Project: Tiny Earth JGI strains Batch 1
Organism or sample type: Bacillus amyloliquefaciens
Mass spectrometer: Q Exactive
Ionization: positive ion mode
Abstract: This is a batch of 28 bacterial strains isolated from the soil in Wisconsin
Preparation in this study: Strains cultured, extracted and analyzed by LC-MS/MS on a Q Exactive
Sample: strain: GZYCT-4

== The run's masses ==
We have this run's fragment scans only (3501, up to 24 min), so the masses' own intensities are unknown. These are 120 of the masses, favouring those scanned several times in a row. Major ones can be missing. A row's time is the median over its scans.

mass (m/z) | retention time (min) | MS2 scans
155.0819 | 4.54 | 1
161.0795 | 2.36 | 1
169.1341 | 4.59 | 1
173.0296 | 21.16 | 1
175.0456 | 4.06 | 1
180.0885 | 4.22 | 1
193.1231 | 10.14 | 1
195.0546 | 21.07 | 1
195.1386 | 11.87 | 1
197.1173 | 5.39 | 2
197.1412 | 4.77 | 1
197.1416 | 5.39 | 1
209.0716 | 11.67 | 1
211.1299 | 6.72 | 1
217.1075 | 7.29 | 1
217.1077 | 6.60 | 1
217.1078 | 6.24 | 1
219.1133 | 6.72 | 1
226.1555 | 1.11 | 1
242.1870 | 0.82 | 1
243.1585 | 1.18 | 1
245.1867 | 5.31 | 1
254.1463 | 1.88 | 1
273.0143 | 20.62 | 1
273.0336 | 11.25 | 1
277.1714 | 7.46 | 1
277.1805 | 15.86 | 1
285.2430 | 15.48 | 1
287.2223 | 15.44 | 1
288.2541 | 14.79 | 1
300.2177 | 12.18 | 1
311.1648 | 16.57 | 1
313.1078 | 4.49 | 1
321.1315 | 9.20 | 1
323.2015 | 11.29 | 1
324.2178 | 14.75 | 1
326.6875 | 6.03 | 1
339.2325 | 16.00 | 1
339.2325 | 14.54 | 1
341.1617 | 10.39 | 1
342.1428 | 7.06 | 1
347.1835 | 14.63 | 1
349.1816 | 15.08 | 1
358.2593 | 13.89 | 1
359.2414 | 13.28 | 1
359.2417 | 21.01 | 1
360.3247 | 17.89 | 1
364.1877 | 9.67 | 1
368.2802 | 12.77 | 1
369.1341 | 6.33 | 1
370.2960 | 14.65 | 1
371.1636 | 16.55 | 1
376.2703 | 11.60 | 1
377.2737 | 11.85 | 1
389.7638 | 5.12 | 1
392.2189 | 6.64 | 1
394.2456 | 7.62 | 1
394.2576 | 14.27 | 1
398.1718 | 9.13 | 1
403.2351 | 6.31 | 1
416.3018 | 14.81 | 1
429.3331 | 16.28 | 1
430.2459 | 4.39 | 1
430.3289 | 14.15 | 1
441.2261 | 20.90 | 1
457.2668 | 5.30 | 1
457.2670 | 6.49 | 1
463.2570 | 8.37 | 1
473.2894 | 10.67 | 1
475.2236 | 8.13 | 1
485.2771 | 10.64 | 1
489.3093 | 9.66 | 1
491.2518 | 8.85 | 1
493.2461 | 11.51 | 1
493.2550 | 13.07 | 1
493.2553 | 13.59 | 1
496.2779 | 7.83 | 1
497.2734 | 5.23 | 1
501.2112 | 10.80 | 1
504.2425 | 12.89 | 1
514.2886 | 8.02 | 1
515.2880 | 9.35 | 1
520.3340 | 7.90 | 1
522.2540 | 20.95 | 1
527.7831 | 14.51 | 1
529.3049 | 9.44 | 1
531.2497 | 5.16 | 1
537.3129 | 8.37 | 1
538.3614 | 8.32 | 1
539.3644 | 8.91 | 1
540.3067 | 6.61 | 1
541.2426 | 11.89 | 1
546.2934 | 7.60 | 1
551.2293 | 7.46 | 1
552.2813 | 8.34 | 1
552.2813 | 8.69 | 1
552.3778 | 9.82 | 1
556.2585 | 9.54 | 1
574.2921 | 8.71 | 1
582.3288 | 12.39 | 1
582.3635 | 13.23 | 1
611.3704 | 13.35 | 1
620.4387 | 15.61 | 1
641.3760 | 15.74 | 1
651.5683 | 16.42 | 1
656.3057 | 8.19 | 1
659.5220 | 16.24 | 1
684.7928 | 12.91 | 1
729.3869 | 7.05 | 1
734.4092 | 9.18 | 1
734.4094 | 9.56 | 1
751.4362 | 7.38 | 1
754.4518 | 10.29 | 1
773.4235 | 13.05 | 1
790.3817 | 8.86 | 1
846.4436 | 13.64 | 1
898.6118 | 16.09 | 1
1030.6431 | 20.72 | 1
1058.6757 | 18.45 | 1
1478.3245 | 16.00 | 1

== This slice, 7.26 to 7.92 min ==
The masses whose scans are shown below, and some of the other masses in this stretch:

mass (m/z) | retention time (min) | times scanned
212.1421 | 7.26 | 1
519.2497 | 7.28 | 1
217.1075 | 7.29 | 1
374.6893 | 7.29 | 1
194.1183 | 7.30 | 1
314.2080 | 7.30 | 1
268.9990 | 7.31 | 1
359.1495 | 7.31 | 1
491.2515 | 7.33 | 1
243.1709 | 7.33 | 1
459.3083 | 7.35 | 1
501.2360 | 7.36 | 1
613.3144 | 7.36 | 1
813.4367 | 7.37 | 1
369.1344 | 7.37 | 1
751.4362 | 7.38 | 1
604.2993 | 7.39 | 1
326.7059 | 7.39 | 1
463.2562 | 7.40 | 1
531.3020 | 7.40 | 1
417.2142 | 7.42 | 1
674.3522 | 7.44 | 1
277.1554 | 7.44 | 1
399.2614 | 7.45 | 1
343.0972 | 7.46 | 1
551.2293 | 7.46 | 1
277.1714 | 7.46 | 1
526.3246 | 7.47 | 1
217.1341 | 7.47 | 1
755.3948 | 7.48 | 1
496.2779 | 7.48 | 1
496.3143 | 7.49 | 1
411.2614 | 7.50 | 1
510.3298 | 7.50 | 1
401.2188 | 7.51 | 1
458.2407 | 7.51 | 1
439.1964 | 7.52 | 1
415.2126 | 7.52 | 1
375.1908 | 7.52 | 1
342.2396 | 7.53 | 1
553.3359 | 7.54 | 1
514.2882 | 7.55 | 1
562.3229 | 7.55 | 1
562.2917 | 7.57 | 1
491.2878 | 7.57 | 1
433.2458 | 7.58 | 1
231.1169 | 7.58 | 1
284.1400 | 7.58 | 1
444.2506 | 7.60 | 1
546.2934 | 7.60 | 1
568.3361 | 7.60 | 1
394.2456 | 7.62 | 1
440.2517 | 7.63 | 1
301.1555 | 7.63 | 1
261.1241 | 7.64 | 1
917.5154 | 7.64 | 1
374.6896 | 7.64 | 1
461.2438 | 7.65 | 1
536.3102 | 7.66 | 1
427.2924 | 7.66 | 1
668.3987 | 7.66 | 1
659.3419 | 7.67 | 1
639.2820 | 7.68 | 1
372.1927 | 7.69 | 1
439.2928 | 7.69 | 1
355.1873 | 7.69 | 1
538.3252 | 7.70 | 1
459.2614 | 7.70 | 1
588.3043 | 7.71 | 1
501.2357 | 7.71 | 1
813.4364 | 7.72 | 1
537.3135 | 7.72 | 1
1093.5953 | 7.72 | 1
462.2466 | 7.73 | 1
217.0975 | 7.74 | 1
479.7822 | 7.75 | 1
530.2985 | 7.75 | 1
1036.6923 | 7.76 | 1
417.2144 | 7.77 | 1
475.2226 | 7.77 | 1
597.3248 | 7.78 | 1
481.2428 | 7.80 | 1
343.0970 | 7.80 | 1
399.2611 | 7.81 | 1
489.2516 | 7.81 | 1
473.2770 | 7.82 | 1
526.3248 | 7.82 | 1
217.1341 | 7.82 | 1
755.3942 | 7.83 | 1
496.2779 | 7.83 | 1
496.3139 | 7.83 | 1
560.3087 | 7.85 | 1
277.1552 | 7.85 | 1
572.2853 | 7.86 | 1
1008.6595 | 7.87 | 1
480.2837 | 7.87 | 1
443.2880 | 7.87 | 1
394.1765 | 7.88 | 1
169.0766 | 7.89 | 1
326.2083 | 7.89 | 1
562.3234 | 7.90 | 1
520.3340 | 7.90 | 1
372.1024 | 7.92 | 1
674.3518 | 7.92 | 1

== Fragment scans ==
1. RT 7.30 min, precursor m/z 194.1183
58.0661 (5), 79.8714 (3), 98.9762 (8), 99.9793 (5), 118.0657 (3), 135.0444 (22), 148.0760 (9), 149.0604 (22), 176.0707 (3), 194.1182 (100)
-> Ion C11H16NO2+, likely [M+H]+ of C11H15NO2; structure open.
Fragment ions:
58.0661 C3H8N+
118.0657 C8H8N+
135.0444 C8H7O2+
148.0760 C9H10NO+
149.0604 C9H9O2+
194.1182 C11H16NO2+ precursor

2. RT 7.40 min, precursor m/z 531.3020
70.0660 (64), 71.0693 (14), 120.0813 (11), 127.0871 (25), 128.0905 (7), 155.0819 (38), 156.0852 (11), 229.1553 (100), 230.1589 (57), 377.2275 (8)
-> Ion C27H40N5O6+, likely [M+H]+ of C27H39N5O6; structure open. The selected precursor is its M+1 isotope peak.

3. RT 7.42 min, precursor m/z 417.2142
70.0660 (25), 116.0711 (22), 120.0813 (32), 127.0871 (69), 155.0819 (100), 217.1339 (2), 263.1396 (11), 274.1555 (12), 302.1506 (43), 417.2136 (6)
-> Composition C21H29N4O5+; not identified further. May be an in-source fragment.
Fragment ions:
70.0660 C4H8N+
116.0711 C5H10NO2+
120.0813 C8H10N+
127.0871 C6H11N2O+
155.0819 C7H11N2O2+
263.1396 C14H19N2O3+
274.1555 C15H20N3O2+
302.1506 C16H20N3O3+
417.2136 C21H29N4O5+ precursor

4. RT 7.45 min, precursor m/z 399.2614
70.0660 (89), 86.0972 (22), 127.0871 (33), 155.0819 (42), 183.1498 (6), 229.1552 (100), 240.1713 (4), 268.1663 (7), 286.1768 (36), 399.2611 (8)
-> Ion C19H35N4O5+, likely [M+H]+ of C19H34N4O5; structure open.
Fragment ions:
70.0660 C4H8N+
86.0972 C5H12N+
127.0871 C6H11N2O+
155.0819 C7H11N2O2+
183.1498 C10H19N2O+
229.1552 C11H21N2O3+
268.1663 C13H22N3O3+
286.1768 C13H24N3O4+
399.2611 C19H35N4O5+ precursor
Possible structures for C19H34N4O5 [M+H]+ (probability):
CC(C)CC(N)C(=O)NCC(=O)N1CCCC1C(=O)NC(CC(C)C)C(=O)O (in silico), p=4%
CCC(C)C(NC(=O)C1CCCN1C(=O)CNC(=O)C(N)CC(C)C)C(=O)O (in silico), p=3%
CCC(C)C(N)C(=O)NCC(=O)N1CCCC1C(=O)NC(CC(C)C)C(=O)O (in silico), p=3%
other, p=90%

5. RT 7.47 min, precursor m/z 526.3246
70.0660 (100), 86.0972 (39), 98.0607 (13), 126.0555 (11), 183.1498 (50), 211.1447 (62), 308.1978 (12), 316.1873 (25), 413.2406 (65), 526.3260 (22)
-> Ion C25H44N5O7+, likely [M+H]+ of C25H43N5O7; structure open.
Fragment ions:
70.0660 C4H8N+
86.0972 C5H12N+
98.0607 C5H8NO+
126.0555 C6H8NO2+
183.1498 C10H19N2O+
211.1447 C11H19N2O2+
308.1978 C16H26N3O3+
316.1873 C14H26N3O5+
413.2406 C19H33N4O6+
526.3260 C25H44N5O7+ precursor
Possible structures for C25H43N5O7 [M+H]+ (probability):
CCC(C)C(N)C(=O)N1CCCC1C(=O)N1CCCC1C(=O)NC(C(=O)NC(C(=O)O)C(C)C)C(C)O (in silico), p=7%
CC(C)CC(N)C(=O)N1CCCC1C(=O)N1CCCC1C(=O)NC(C(=O)NC(C(=O)O)C(C)C)C(C)O (in silico), p=5%
other, p=88%

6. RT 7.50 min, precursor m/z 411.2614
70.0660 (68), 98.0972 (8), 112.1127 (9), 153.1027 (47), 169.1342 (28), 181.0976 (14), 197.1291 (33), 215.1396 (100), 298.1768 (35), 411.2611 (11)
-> Ion C20H35N4O5+, likely [M+H]+ of C20H34N4O5; structure open.
Fragment ions:
70.0660 C4H8N+
98.0972 C6H12N+
112.1127 C7H14N+
153.1027 C8H13N2O+
169.1342 C9H17N2O+
181.0976 C9H13N2O2+
197.1291 C10H17N2O2+
215.1396 C10H19N2O3+
298.1768 C14H24N3O4+
411.2611 C20H35N4O5+ precursor

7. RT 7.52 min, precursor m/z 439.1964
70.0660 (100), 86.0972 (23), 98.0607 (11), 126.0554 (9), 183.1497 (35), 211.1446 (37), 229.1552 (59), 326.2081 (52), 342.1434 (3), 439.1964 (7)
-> Ion C21H28N4NaO5+, likely [M+Na]+ of C21H28N4O5; structure open. This ion alone may not settle the call.
Fragment ions:
70.0660 C4H8N+
86.0972 C5H12N+
98.0607 C5H8NO+
126.0554 C6H8NO2+
183.1497 C10H19N2O+
211.1446 C11H19N2O2+
229.1552 C11H21N2O3+
439.1964 C21H28N4NaO5+ precursor

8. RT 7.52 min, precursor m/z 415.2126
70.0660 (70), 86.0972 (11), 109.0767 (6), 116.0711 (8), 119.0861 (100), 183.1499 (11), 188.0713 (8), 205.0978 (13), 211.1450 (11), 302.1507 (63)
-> Small ions: 119.0861 C9H11+, 116.0711 C5H10NO2+, 109.0767 C6H9N2+, 86.0972 C5H12N+. Formula: undetermined. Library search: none.

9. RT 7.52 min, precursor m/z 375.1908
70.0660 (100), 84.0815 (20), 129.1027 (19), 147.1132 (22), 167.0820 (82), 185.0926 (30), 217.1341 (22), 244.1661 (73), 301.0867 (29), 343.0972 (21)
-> Small ions: 167.0820 C8H11N2O2+, 147.1132 C6H15N2O2+, 129.1027 C6H13N2O+, 84.0815 C5H10N+. Formula: undetermined. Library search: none.

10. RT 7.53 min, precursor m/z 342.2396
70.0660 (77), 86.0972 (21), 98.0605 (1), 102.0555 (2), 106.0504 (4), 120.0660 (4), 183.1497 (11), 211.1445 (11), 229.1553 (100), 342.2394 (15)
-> diprotin A, C17H31N3O4, [M+H]+, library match (level 2). SMILES CCC(C)C(N)C(=O)N1CCCC1C(=O)NC(C(=O)O)C(C)CC No standard was run, so an isomer is possible.
Fragment ions:
70.0660 C4H8N+
86.0972 C5H12N+
98.0605 C5H8NO+
183.1497 C10H19N2O+
211.1445 C11H19N2O2+
229.1553 C11H21N2O3+
342.2394 C17H32N3O4+ precursor

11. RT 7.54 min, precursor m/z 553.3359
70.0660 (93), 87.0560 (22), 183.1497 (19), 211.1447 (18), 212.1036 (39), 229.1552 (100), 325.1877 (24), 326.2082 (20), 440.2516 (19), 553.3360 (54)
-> Ion C26H45N6O7+, likely [M+H]+ of C26H44N6O7; structure open.
Fragment ions:
70.0660 C4H8N+
87.0560 C3H7N2O+
183.1497 C10H19N2O+
211.1447 C11H19N2O2+
212.1036 C9H14N3O3+
229.1552 C11H21N2O3+
325.1877 C15H25N4O4+
326.2082 C16H28N3O4+
440.2516 C20H34N5O6+
553.3360 C26H45N6O7+ precursor

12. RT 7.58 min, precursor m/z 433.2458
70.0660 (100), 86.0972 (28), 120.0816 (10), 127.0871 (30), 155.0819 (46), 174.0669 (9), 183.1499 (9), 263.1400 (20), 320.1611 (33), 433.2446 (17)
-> Ion C22H33N4O5+, likely [M+H]+ of C22H32N4O5; structure open.
Fragment ions:
70.0660 C4H8N+
86.0972 C5H12N+
120.0816 C8H10N+
127.0871 C6H11N2O+
155.0819 C7H11N2O2+
174.0669 C9H8N3O+
183.1499 C10H19N2O+
263.1400 C14H19N2O3+
320.1611 C16H22N3O4+
433.2446 C22H33N4O5+ precursor

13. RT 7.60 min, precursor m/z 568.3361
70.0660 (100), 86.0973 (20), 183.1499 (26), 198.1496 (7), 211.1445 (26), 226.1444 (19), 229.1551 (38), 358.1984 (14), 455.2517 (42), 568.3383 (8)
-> Tentatively CCC(C)C(NC(=O)C1CCCN1C(=O)C(NC(=O)C1CCCN1C(=O)C(N)CCC(=O)O)C(C)CC)C(=O)O or a related isomer (C27H45N5O8, [M+H]+).
Fragment ions:
70.0660 C4H8N+
86.0973 C5H12N+
183.1499 C10H19N2O+
198.1496 C11H20NO2+
211.1445 C11H19N2O2+
226.1444 C12H20NO3+
229.1551 C11H21N2O3+
358.1984 C16H28N3O6+
455.2517 C21H35N4O7+
568.3383 C27H46N5O8+ precursor

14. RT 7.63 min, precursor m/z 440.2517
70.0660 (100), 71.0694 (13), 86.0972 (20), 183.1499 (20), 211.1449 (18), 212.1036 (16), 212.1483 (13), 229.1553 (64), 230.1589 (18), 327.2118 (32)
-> Ion C20H34N5O6+, likely [M+H]+ of C20H33N5O6; structure open.
Fragment ions:
70.0660 C4H8N+
86.0972 C5H12N+
183.1499 C10H19N2O+
211.1449 C11H19N2O2+
212.1036 C9H14N3O3+
229.1553 C11H21N2O3+

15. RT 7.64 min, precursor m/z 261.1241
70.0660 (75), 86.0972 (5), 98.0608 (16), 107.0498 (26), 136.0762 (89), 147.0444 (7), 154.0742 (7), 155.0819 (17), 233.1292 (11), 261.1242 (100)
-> Neutral formula C14H16N2O3 ([M+H]+); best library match cyclo(tyrosyl-prolyl), SMILES O=C1C(Cc2ccc(O)cc2)N=C(O)C2CCCN12.
Fragment ions:
70.0660 C4H8N+ pyrrolinium (proline/pyrrolidine immonium)
98.0608 C5H8NO+
107.0498 C7H7O+ hydroxybenzyl
136.0762 C8H10NO+ tyrosine immonium
147.0444 C9H7O2+
155.0819 C7H11N2O2+ from *C1N=C(O)C2CCCN2C1=O
233.1292 C13H17N2O2+
261.1242 C14H17N2O3+ precursor

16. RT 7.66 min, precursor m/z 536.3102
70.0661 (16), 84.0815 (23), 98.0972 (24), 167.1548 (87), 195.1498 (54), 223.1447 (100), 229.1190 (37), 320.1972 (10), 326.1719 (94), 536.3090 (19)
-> Ion formula probably C26H42N5O7+.
Fragment ions:
70.0661 C4H8N+
84.0815 C5H10N+
98.0972 C6H12N+
167.1548 C10H19N2+
195.1498 C11H19N2O+
223.1447 C12H19N2O2+
229.1190 C10H17N2O4+
320.1972 C17H26N3O3+
326.1719 C15H24N3O5+
536.3090 C26H42N5O7+ precursor

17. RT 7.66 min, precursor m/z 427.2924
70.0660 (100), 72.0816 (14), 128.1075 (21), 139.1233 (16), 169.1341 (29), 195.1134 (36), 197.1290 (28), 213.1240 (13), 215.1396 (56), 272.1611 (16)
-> Ion C21H39N4O5+, likely [M+H]+ of C21H38N4O5; structure open. A better scan would help confirm this.
Fragment ions:
70.0660 C4H8N+
72.0816 C4H10N+
128.1075 C7H14NO+
139.1233 C8H15N2+
169.1341 C9H17N2O+
195.1134 C10H15N2O2+
197.1290 C10H17N2O2+
213.1240 C10H17N2O3+
215.1396 C10H19N2O3+
272.1611 C12H22N3O4+

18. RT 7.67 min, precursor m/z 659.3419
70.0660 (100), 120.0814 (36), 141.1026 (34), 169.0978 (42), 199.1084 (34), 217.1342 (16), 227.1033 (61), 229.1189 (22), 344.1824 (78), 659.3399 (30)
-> Ion C32H47N6O9+, likely [M+H]+ of C32H46N6O9; structure open.
Fragment ions:
70.0660 C4H8N+
120.0814 C8H10N+
141.1026 C7H13N2O+
169.0978 C8H13N2O2+
199.1084 C9H15N2O3+
217.1342 C13H17N2O+
227.1033 C10H15N2O4+
229.1189 C10H17N2O4+
344.1824 C15H26N3O6+
659.3399 C32H47N6O9+ precursor
Possible structures for C32H46N6O9 [M+H]+ (probability):
CC(N)C(=O)N1CCCC1C(=O)NC(Cc1ccccc1)C(=O)N1CCCC1C(=O)NC(CCC(=O)O)C(=O)NC(C(=O)O)C(C)C (in silico), p=24%
other, p=76%

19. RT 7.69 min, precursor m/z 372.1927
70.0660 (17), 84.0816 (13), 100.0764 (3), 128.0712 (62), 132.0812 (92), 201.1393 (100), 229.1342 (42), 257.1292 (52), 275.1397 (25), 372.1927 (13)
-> Ion C20H26N3O4+, likely [M+H]+ of C20H25N3O4; structure open.
Fragment ions:
70.0660 C4H8N+
84.0816 C5H10N+
128.0712 C6H10NO2+
132.0812 C9H10N+
201.1393 C13H17N2+
229.1342 C14H17N2O+
257.1292 C15H17N2O2+
275.1397 C15H19N2O3+
372.1927 C20H26N3O4+ precursor

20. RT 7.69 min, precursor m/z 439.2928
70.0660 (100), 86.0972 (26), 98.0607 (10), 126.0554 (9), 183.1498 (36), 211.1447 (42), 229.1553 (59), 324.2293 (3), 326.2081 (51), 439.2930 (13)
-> Ion C22H39N4O5+, likely [M+H]+ of C22H38N4O5; structure open.
Fragment ions:
70.0660 C4H8N+
86.0972 C5H12N+
98.0607 C5H8NO+
126.0554 C6H8NO2+
183.1498 C10H19N2O+
211.1447 C11H19N2O2+
229.1553 C11H21N2O3+
326.2081 C16H28N3O4+
439.2930 C22H39N4O5+ precursor
Possible structures for C22H38N4O5 [M+H]+ (probability):
CC(C)CC(N)C(=O)N1CCCC1C(=O)N1CCCC1C(=O)NC(CC(C)C)C(=O)O, p=4%
CCC(C)C(NC(=O)C1CCCN1C(=O)C1CCCN1C(=O)C(N)CC(C)C)C(=O)O (in silico), p=4%
CCC(C)C(N)C(=O)N1CCCC1C(=O)N1CCCC1C(=O)NC(C(=O)O)C(C)CC (in silico), p=3%
CCC(C)C(N)C(=O)N1CCCC1C(=O)N1CCCC1C(=O)NC(CC(C)C)C(=O)O (in silico), p=3%
other, p=86%

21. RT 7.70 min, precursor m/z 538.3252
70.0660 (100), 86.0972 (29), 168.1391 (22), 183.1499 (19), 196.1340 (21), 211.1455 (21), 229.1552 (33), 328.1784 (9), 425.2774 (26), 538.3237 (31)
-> Small ions: 168.1391 C10H18NO+, 86.0972 C5H12N+. Formula: undetermined. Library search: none.

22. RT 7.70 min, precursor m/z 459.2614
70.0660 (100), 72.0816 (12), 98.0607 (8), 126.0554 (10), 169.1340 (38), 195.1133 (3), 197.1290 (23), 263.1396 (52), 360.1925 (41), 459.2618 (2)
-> Ion C24H35N4O5+, likely [M+H]+ of C24H34N4O5; structure open. Class: Polypeptides.
Fragment ions:
70.0660 C4H8N+
72.0816 C4H10N+
98.0607 C5H8NO+
126.0554 C6H8NO2+
169.1340 C9H17N2O+
197.1290 C10H17N2O2+
263.1396 C14H19N2O3+
360.1925 C19H26N3O4+
459.2618 C24H35N4O5+ precursor
Possible structures for C24H34N4O5 [M+H]+ (probability):
CC(C)C(N)C(=O)N1CCCC1C(=O)N1CCCC1C(=O)NC(Cc1ccccc1)C(=O)O (in silico), p=22%
other, p=78%

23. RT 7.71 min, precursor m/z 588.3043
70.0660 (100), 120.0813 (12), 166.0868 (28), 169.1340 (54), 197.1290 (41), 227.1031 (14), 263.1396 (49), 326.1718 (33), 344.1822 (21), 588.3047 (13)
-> Ion C29H42N5O8+, likely [M+H]+ of C29H41N5O8; structure open.
Fragment ions:
70.0660 C4H8N+
120.0813 C8H10N+
166.0868 C9H12NO2+
169.1340 C9H17N2O+
197.1290 C10H17N2O2+
227.1031 C10H15N2O4+
263.1396 C14H19N2O3+
326.1718 C15H24N3O5+
344.1822 C15H26N3O6+
588.3047 C29H42N5O8+ precursor
Possible structures for C29H41N5O8 [M+H]+ (probability):
CC(C)C(NC(=O)C1CCCN1)C(=O)NC(CCC(=O)O)C(=O)N1CCCC1C(=O)NC(Cc1ccccc1)C(=O)O, p=50%
other, p=50%

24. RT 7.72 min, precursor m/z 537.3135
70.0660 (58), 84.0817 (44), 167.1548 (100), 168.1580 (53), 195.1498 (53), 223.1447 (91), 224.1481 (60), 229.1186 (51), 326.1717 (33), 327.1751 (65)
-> Small ions: 167.1548 C10H19N2+. Formula: undetermined. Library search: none.

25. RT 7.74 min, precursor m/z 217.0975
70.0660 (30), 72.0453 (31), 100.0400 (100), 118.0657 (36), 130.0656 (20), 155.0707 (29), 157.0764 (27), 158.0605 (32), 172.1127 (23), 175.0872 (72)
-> [M+H]+ of C12H12N2O2, probably N-Acetyl-beta-oxotryptamine, CC(=O)NCC(=O)c1c[nH]c2ccccc12. Class: Indoles and derivatives.
Fragment ions:
70.0660 C4H8N+
72.0453 C3H6NO+
100.0400 C4H6NO2+ from *C(=O)CNC(C)=O
118.0657 C8H8N+ from *c1c[nH]c2ccccc12
130.0656 C9H8N+ indolylmethyl (quinolinium)
157.0764 C10H9N2+
158.0605 C10H8NO+ from *CC(=O)c1c[nH]c2ccccc12
175.0872 C10H11N2O+
Possible structures for C12H12N2O2 [M+H]+ (probability):
N-Acetyl-beta-oxotryptamine, CC(=O)NCC(=O)c1c[nH]c2ccccc12, p=73%
other, p=27%

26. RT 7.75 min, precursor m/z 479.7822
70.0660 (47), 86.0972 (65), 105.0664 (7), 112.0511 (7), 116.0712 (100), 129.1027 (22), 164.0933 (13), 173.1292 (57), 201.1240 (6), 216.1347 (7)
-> Small ions: 173.1292 C8H17N2O2+, 164.0933 C7H10N5+, 129.1027 C6H13N2O+, 116.0712 C5H10NO2+, 112.0511 C4H6N3O+, 105.0664 C3H9N2O2+, 86.0972 C5H12N+. Formula: undetermined. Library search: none.

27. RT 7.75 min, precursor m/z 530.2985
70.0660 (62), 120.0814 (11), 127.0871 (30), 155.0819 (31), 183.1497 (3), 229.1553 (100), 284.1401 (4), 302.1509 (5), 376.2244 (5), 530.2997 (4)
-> Ion C27H40N5O6+, likely [M+H]+ of C27H39N5O6; structure open.
Fragment ions:
70.0660 C4H8N+
120.0814 C8H10N+
127.0871 C6H11N2O+
155.0819 C7H11N2O2+
229.1553 C11H21N2O3+
302.1509 C16H20N3O3+
376.2244 C20H30N3O4+
530.2997 C27H40N5O6+ precursor
Possible structures for C27H39N5O6 [M+H]+ (probability):
CCC(C)C(NC(=O)C1CCCN1C(=O)C(Cc1ccccc1)NC(=O)C1CCCN1C(=O)CN)C(=O)O, p=49%
CC(C)CC(NC(=O)C1CCCN1C(=O)C(Cc1ccccc1)NC(=O)C1CCCN1C(=O)CN)C(=O)O, p=21%
other, p=30%

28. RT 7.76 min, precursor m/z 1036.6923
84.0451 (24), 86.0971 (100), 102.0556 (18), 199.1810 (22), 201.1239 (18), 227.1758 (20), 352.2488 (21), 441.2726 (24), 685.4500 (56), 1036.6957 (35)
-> Tentatively CCC(C)CCCCCCCC1CC(=O)NC(CCC(=O)OC)C(=O)NC(CC(C)C)C(=O)NC(CC(C)C)C(=O)NC(C(C)C)C(=O)NC(CC(=O)O)C(=O)NC(CC(C)C)C(=O)NC(CC(C)C)C(=O)O1 or a related isomer (C53H93N7O13, [M+H]+).
Fragment ions:
84.0451 C4H6NO+
86.0971 C5H12N+
102.0556 C4H8NO2+
199.1810 C11H23N2O+
201.1239 C9H17N2O3+
227.1758 C12H23N2O2+
352.2488 C20H34NO4+
441.2726 C21H37N4O6+
685.4500 C32H65N2O13+
1036.6957 C53H94N7O13+ precursor

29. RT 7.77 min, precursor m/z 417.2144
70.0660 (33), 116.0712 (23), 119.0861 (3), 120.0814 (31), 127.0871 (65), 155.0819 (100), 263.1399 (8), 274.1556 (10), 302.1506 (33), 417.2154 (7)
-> Ion C21H29N4O5+, likely [M+H]+ of C21H28N4O5; structure open. Class: Polypeptides.
Fragment ions:
70.0660 C4H8N+
116.0712 C5H10NO2+
120.0814 C8H10N+
127.0871 C6H11N2O+
155.0819 C7H11N2O2+
263.1399 C14H19N2O3+
274.1556 C15H20N3O2+
302.1506 C16H20N3O3+
417.2154 C21H29N4O5+ precursor
Possible structures for C21H28N4O5 [M+H]+ (probability):
NCC(=O)N1CCCC1C(=O)NC(Cc1ccccc1)C(=O)N1CCCC1C(=O)O (in silico), p=21%
other, p=79%

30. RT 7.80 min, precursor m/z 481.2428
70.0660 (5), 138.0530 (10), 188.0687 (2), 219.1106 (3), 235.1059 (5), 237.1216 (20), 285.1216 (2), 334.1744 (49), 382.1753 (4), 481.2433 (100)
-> Ion C24H34N4NaO5+, likely [M+Na]+ of C24H34N4O5; structure open.
Fragment ions:
70.0660 C4H8N+
138.0530 C5H9NNaO2+
188.0687 C9H11NNaO2+
235.1059 C10H16N2NaO3+
237.1216 C10H18N2NaO3+
334.1744 C15H25N3NaO4+
382.1753 C19H25N3NaO4+
481.2433 C24H34N4NaO5+ precursor
Possible structures for C24H34N4O5 [M+Na]+ (probability):
CC(C)C(N)C(=O)N1CCCC1C(=O)N1CCCC1C(=O)NC(Cc1ccccc1)C(=O)O (in silico), p=22%
other, p=78%

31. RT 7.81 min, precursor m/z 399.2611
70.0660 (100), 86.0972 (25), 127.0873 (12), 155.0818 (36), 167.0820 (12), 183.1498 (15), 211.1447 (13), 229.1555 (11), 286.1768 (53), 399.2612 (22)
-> Ion C19H35N4O5+, likely [M+H]+ of C19H34N4O5; structure open. Class: Polypeptides.
Fragment ions:
70.0660 C4H8N+
86.0972 C5H12N+
127.0873 C6H11N2O+
155.0818 C7H11N2O2+
167.0820 C8H11N2O2+
183.1498 C10H19N2O+
211.1447 C11H19N2O2+
229.1555 C11H21N2O3+
286.1768 C13H24N3O4+
399.2612 C19H35N4O5+ precursor

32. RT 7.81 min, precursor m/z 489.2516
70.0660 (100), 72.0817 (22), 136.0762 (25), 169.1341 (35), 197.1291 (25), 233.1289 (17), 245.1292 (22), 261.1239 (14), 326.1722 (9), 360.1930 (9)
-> Small ions: 169.1341 C9H17N2O+, 136.0762 C8H10NO+. Formula: undetermined. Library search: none.

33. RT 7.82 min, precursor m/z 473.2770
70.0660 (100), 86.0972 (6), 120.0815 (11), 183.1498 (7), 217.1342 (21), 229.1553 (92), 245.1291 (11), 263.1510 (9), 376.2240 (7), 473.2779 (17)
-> Ion C25H37N4O5+, likely [M+H]+ of C25H36N4O5; structure open.
Fragment ions:
70.0660 C4H8N+
86.0972 C5H12N+
120.0815 C8H10N+
183.1498 C10H19N2O+
217.1342 C13H17N2O+
229.1553 C11H21N2O3+
245.1291 C14H17N2O2+
263.1510 C13H19N4O2+
376.2240 C20H30N3O4+
473.2779 C25H37N4O5+ precursor
Possible structures for C25H36N4O5 [M+H]+ (probability):
CCC(C)C(NC(=O)C1CCCN1C(=O)C(Cc1ccccc1)NC(=O)C1CCCN1)C(=O)O (in silico), p=16%
CC(C)CC(NC(=O)C1CCCN1C(=O)C(Cc1ccccc1)NC(=O)C1CCCN1)C(=O)O (in silico), p=5%
other, p=79%

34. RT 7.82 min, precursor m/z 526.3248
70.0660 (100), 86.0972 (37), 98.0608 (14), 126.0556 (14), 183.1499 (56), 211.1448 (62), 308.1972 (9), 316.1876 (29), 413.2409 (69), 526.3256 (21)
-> Ion C25H44N5O7+, likely [M+H]+ of C25H43N5O7; structure open.
Fragment ions:
70.0660 C4H8N+
86.0972 C5H12N+
98.0608 C5H8NO+
126.0556 C6H8NO2+
183.1499 C10H19N2O+
211.1448 C11H19N2O2+
308.1972 C16H26N3O3+
316.1876 C14H26N3O5+
413.2409 C19H33N4O6+
526.3256 C25H44N5O7+ precursor
Possible structures for C25H43N5O7 [M+H]+ (probability):
CCC(C)C(N)C(=O)N1CCCC1C(=O)N1CCCC1C(=O)NC(C(=O)NC(C(=O)O)C(C)C)C(C)O (in silico), p=7%
CC(C)CC(N)C(=O)N1CCCC1C(=O)N1CCCC1C(=O)NC(C(=O)NC(C(=O)O)C(C)C)C(C)O (in silico), p=5%
other, p=88%

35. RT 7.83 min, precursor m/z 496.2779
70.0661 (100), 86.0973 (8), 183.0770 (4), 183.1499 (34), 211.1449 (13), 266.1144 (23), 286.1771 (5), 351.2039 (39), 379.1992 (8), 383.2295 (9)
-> Ion C23H38N5O7+, likely [M+H]+ of C23H37N5O7; structure open. Class: Polypeptides.
Fragment ions:
70.0661 C4H8N+
86.0973 C5H12N+
183.1499 C10H19N2O+
211.1449 C11H19N2O2+
266.1144 C12H16N3O4+
286.1771 C13H24N3O4+
351.2039 C17H27N4O4+
379.1992 C18H27N4O5+
383.2295 C18H31N4O5+
Possible structures for C23H37N5O7 [M+H]+ (probability):
CCC(C)C(NC(=O)C1CCCN1C(=O)CNC(=O)C1CCC(=O)N1)C(=O)NC(C(=O)O)C(C)C (in silico), p=8%
CC(C)CC(NC(=O)C1CCCN1C(=O)CNC(=O)C1CCC(=O)N1)C(=O)NC(C(=O)O)C(C)C (in silico), p=6%
other, p=86%

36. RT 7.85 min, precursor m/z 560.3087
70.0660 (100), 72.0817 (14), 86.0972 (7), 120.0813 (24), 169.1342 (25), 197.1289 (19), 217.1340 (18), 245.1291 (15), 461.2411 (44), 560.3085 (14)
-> Ion C28H42N5O7+, likely [M+H]+ of C28H41N5O7; structure open.
Fragment ions:
70.0660 C4H8N+
72.0817 C4H10N+
86.0972 C5H12N+
120.0813 C8H10N+
169.1342 C9H17N2O+
197.1289 C10H17N2O2+
217.1340 C13H17N2O+
245.1291 C14H17N2O2+
461.2411 C23H33N4O6+
560.3085 C28H42N5O7+ precursor

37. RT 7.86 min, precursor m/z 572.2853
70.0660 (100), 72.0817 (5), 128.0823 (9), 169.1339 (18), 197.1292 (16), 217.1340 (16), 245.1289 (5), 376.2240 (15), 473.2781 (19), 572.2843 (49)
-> Small ions: 169.1339 C9H17N2O+, 128.0823 C5H10N3O+. Formula: undetermined. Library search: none.

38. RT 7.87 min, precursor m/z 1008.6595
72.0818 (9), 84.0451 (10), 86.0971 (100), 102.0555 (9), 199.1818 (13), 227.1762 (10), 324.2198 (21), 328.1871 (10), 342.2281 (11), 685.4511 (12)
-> Ion C51H90N7O13+, likely [M+H]+ of C51H89N7O13; structure open. Class: Peptidomimetics.
Fragment ions:
72.0818 C4H10N+
84.0451 C4H6NO+
86.0971 C5H12N+
102.0555 C4H8NO2+
199.1818 C11H23N2O+
227.1762 C12H23N2O2+
324.2198 C19H26N5+
328.1871 C15H26N3O5+
342.2281 C18H32NO5+
Possible structures for C51H89N7O13 [M+H]+ (probability):
Surfactin A, CC(C)CCCCCCCC1CC(=O)NC(CCC(=O)O)C(=O)NC(CC(C)C)C(=O)NC(CC(C)C)C(=O)NC(C(C)C)C(=O)NC(CC(=O)O)C(=O)NC(CC(C)C)C(=O)NC(CC(C)C)C(=O)O1, p=14%
other, p=86%

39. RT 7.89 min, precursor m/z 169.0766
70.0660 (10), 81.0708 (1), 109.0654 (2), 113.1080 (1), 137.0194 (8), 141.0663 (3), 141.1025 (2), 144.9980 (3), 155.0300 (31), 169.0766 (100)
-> Ion formula probably C11H9N2+. The call may need more than this one scan.

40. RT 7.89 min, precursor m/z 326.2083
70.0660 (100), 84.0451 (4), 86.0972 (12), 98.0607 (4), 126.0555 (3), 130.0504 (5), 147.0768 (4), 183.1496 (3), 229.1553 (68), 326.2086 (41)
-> Ion C16H28N3O4+, likely [M+H]+ of C16H27N3O4; structure open.
Fragment ions:
70.0660 C4H8N+
86.0972 C5H12N+
130.0504 C5H8NO3+
147.0768 C5H11N2O3+
229.1553 C11H21N2O3+
326.2086 C16H28N3O4+ precursor
Possible structures for C16H27N3O4 [M+H]+ (probability):
Pro-Ile-Pro, CCC(C)C(NC(=O)C1CCCN1)C(=O)N1CCCC1C(=O)O, p=4%
Ile-Pro-Pro, CCC(C)C(N)C(=O)N1CCCC1C(=O)N1CCCC1C(=O)O, p=4%
Pro-Leu-Pro, CC(C)CC(NC(=O)C1CCCN1)C(=O)N1CCCC1C(=O)O, p=4%
other, p=88%

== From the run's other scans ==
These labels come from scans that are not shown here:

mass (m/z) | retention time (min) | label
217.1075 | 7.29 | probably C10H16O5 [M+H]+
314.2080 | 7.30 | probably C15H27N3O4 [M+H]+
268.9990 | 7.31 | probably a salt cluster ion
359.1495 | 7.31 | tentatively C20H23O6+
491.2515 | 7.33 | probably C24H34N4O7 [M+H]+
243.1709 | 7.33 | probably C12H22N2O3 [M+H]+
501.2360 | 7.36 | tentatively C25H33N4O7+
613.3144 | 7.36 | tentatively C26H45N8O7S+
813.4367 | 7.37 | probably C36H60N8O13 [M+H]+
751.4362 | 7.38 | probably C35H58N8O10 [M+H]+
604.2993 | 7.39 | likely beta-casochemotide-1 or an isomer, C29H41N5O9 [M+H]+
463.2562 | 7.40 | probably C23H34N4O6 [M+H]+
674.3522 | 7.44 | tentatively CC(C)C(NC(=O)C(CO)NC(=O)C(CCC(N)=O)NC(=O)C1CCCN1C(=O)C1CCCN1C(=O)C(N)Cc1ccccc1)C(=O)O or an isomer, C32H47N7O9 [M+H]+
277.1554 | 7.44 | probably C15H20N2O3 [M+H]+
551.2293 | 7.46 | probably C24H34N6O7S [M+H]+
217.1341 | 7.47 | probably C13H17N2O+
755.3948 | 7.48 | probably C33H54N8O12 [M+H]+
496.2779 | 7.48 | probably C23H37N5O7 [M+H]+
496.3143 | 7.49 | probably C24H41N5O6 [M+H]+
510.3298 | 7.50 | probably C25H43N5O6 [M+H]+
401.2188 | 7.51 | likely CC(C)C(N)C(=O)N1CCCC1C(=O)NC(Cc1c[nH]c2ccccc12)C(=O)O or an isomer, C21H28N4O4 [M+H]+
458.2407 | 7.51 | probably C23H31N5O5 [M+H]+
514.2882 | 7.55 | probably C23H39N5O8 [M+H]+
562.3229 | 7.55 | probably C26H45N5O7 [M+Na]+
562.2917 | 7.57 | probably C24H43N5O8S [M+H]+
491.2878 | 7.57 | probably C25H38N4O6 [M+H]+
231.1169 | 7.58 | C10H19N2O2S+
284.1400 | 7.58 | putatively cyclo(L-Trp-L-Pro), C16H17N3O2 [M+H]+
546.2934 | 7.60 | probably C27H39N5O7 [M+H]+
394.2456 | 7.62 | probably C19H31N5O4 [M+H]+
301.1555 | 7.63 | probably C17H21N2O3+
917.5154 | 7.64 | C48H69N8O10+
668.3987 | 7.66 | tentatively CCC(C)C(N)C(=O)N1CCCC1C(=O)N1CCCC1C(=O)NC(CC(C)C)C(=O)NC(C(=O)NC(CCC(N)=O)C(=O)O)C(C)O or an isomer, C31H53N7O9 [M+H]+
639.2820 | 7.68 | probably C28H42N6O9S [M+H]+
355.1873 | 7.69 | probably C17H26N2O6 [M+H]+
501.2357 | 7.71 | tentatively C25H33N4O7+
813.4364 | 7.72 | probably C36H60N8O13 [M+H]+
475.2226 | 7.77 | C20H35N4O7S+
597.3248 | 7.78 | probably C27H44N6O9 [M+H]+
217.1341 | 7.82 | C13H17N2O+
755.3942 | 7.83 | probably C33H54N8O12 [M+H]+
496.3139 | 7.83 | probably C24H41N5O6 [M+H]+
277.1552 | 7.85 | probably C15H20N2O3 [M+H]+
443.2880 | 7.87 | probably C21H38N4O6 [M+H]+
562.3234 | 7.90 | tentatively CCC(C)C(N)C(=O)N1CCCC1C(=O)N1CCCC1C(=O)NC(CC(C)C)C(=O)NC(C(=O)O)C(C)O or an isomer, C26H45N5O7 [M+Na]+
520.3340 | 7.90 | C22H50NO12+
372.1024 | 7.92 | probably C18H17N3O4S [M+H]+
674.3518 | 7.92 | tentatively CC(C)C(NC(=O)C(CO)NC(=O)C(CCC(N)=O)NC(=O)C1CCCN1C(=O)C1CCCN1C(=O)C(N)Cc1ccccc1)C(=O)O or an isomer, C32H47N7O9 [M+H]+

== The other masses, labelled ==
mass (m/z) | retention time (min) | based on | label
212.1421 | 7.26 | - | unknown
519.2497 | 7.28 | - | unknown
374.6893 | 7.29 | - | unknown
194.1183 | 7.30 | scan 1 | probably C11H15NO2 [M+H]+
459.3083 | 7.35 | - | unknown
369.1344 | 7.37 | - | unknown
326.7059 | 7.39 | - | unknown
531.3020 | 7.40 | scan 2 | perhaps an isotope peak of C27H40N5O6+
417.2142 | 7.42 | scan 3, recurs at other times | C21H29N4O5+ (perhaps background, or a peak's tail)
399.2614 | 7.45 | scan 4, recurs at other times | probably C19H34N4O5 [M+H]+ (perhaps background, or a peak's tail)
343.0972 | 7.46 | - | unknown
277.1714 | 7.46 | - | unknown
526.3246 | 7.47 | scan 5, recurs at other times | probably C25H43N5O7 [M+H]+ (perhaps background, or a peak's tail)
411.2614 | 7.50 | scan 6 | probably C20H34N4O5 [M+H]+
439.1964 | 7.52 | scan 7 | probably C21H28N4O5 [M+Na]+
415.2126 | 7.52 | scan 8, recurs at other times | unknown (perhaps background, or a peak's tail)
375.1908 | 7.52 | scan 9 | unknown
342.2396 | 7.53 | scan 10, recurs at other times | putatively diprotin A or an isomer, C17H31N3O4 [M+H]+ (perhaps background, or a peak's tail)
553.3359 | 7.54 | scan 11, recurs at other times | probably C26H44N6O7 [M+H]+ (perhaps background, or a peak's tail)
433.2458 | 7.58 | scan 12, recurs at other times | probably C22H32N4O5 [M+H]+ (perhaps background, or a peak's tail)
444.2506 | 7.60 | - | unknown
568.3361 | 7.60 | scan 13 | tentatively CCC(C)C(NC(=O)C1CCCN1C(=O)C(NC(=O)C1CCCN1C(=O)C(N)CCC(=O)O)C(C)CC)C(=O)O or an isomer, C27H45N5O8 [M+H]+
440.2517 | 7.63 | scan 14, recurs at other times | probably C20H33N5O6 [M+H]+ (perhaps background, or a peak's tail)
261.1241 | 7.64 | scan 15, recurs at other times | putatively cyclo(tyrosyl-prolyl), C14H16N2O3 [M+H]+ (perhaps background, or a peak's tail)
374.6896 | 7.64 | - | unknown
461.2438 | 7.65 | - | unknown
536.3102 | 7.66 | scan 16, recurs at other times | tentatively C26H42N5O7+ (perhaps background, or a peak's tail)
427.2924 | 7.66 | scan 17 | probably C21H38N4O5 [M+H]+
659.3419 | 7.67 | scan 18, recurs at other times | probably C32H46N6O9 [M+H]+ (perhaps background, or a peak's tail)
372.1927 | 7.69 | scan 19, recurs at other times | probably C20H25N3O4 [M+H]+ (perhaps background, or a peak's tail)
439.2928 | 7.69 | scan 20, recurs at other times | probably C22H38N4O5 [M+H]+ (perhaps background, or a peak's tail)
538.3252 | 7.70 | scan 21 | unknown
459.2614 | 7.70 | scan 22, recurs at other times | probably C24H34N4O5 [M+H]+ (perhaps background, or a peak's tail)
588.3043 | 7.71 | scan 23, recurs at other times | probably C29H41N5O8 [M+H]+ (perhaps background, or a peak's tail)
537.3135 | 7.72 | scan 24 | unknown
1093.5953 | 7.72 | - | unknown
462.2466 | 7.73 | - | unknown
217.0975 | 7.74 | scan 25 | likely N-Acetyl-beta-oxotryptamine, C12H12N2O2 [M+H]+
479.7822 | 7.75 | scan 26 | unknown
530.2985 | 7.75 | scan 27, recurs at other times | probably C27H39N5O6 [M+H]+ (perhaps background, or a peak's tail)
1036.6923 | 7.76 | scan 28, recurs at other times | tentatively CCC(C)CCCCCCCC1CC(=O)NC(CCC(=O)OC)C(=O)NC(CC(C)C)C(=O)NC(CC(C)C)C(=O)NC(C(C)C)C(=O)NC(CC(=O)O)C(=O)NC(CC(C)C)C(=O)NC(CC(C)C)C(=O)O1 or an isomer, C53H93N7O13 [M+H]+ (perhaps background, or a peak's tail)
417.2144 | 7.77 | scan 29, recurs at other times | probably C21H28N4O5 [M+H]+ (perhaps background, or a peak's tail)
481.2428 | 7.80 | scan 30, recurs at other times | probably C24H34N4O5 [M+Na]+ (perhaps background, or a peak's tail)
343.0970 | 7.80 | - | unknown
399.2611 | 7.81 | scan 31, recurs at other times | probably C19H34N4O5 [M+H]+ (perhaps background, or a peak's tail)
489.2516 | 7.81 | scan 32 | unknown
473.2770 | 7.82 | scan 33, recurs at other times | probably C25H36N4O5 [M+H]+ (perhaps background, or a peak's tail)
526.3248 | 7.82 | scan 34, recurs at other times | probably C25H43N5O7 [M+H]+ (perhaps background, or a peak's tail)
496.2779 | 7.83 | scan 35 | probably C23H37N5O7 [M+H]+
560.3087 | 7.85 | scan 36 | probably C28H41N5O7 [M+H]+
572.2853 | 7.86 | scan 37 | unknown
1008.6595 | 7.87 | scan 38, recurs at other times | probably C51H89N7O13 [M+H]+ (perhaps background, or a peak's tail)
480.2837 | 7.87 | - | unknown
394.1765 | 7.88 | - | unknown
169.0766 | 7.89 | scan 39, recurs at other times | tentatively C11H9N2+ (perhaps background, or a peak's tail)
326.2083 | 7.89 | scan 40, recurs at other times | probably C16H27N3O4 [M+H]+ (perhaps background, or a peak's tail)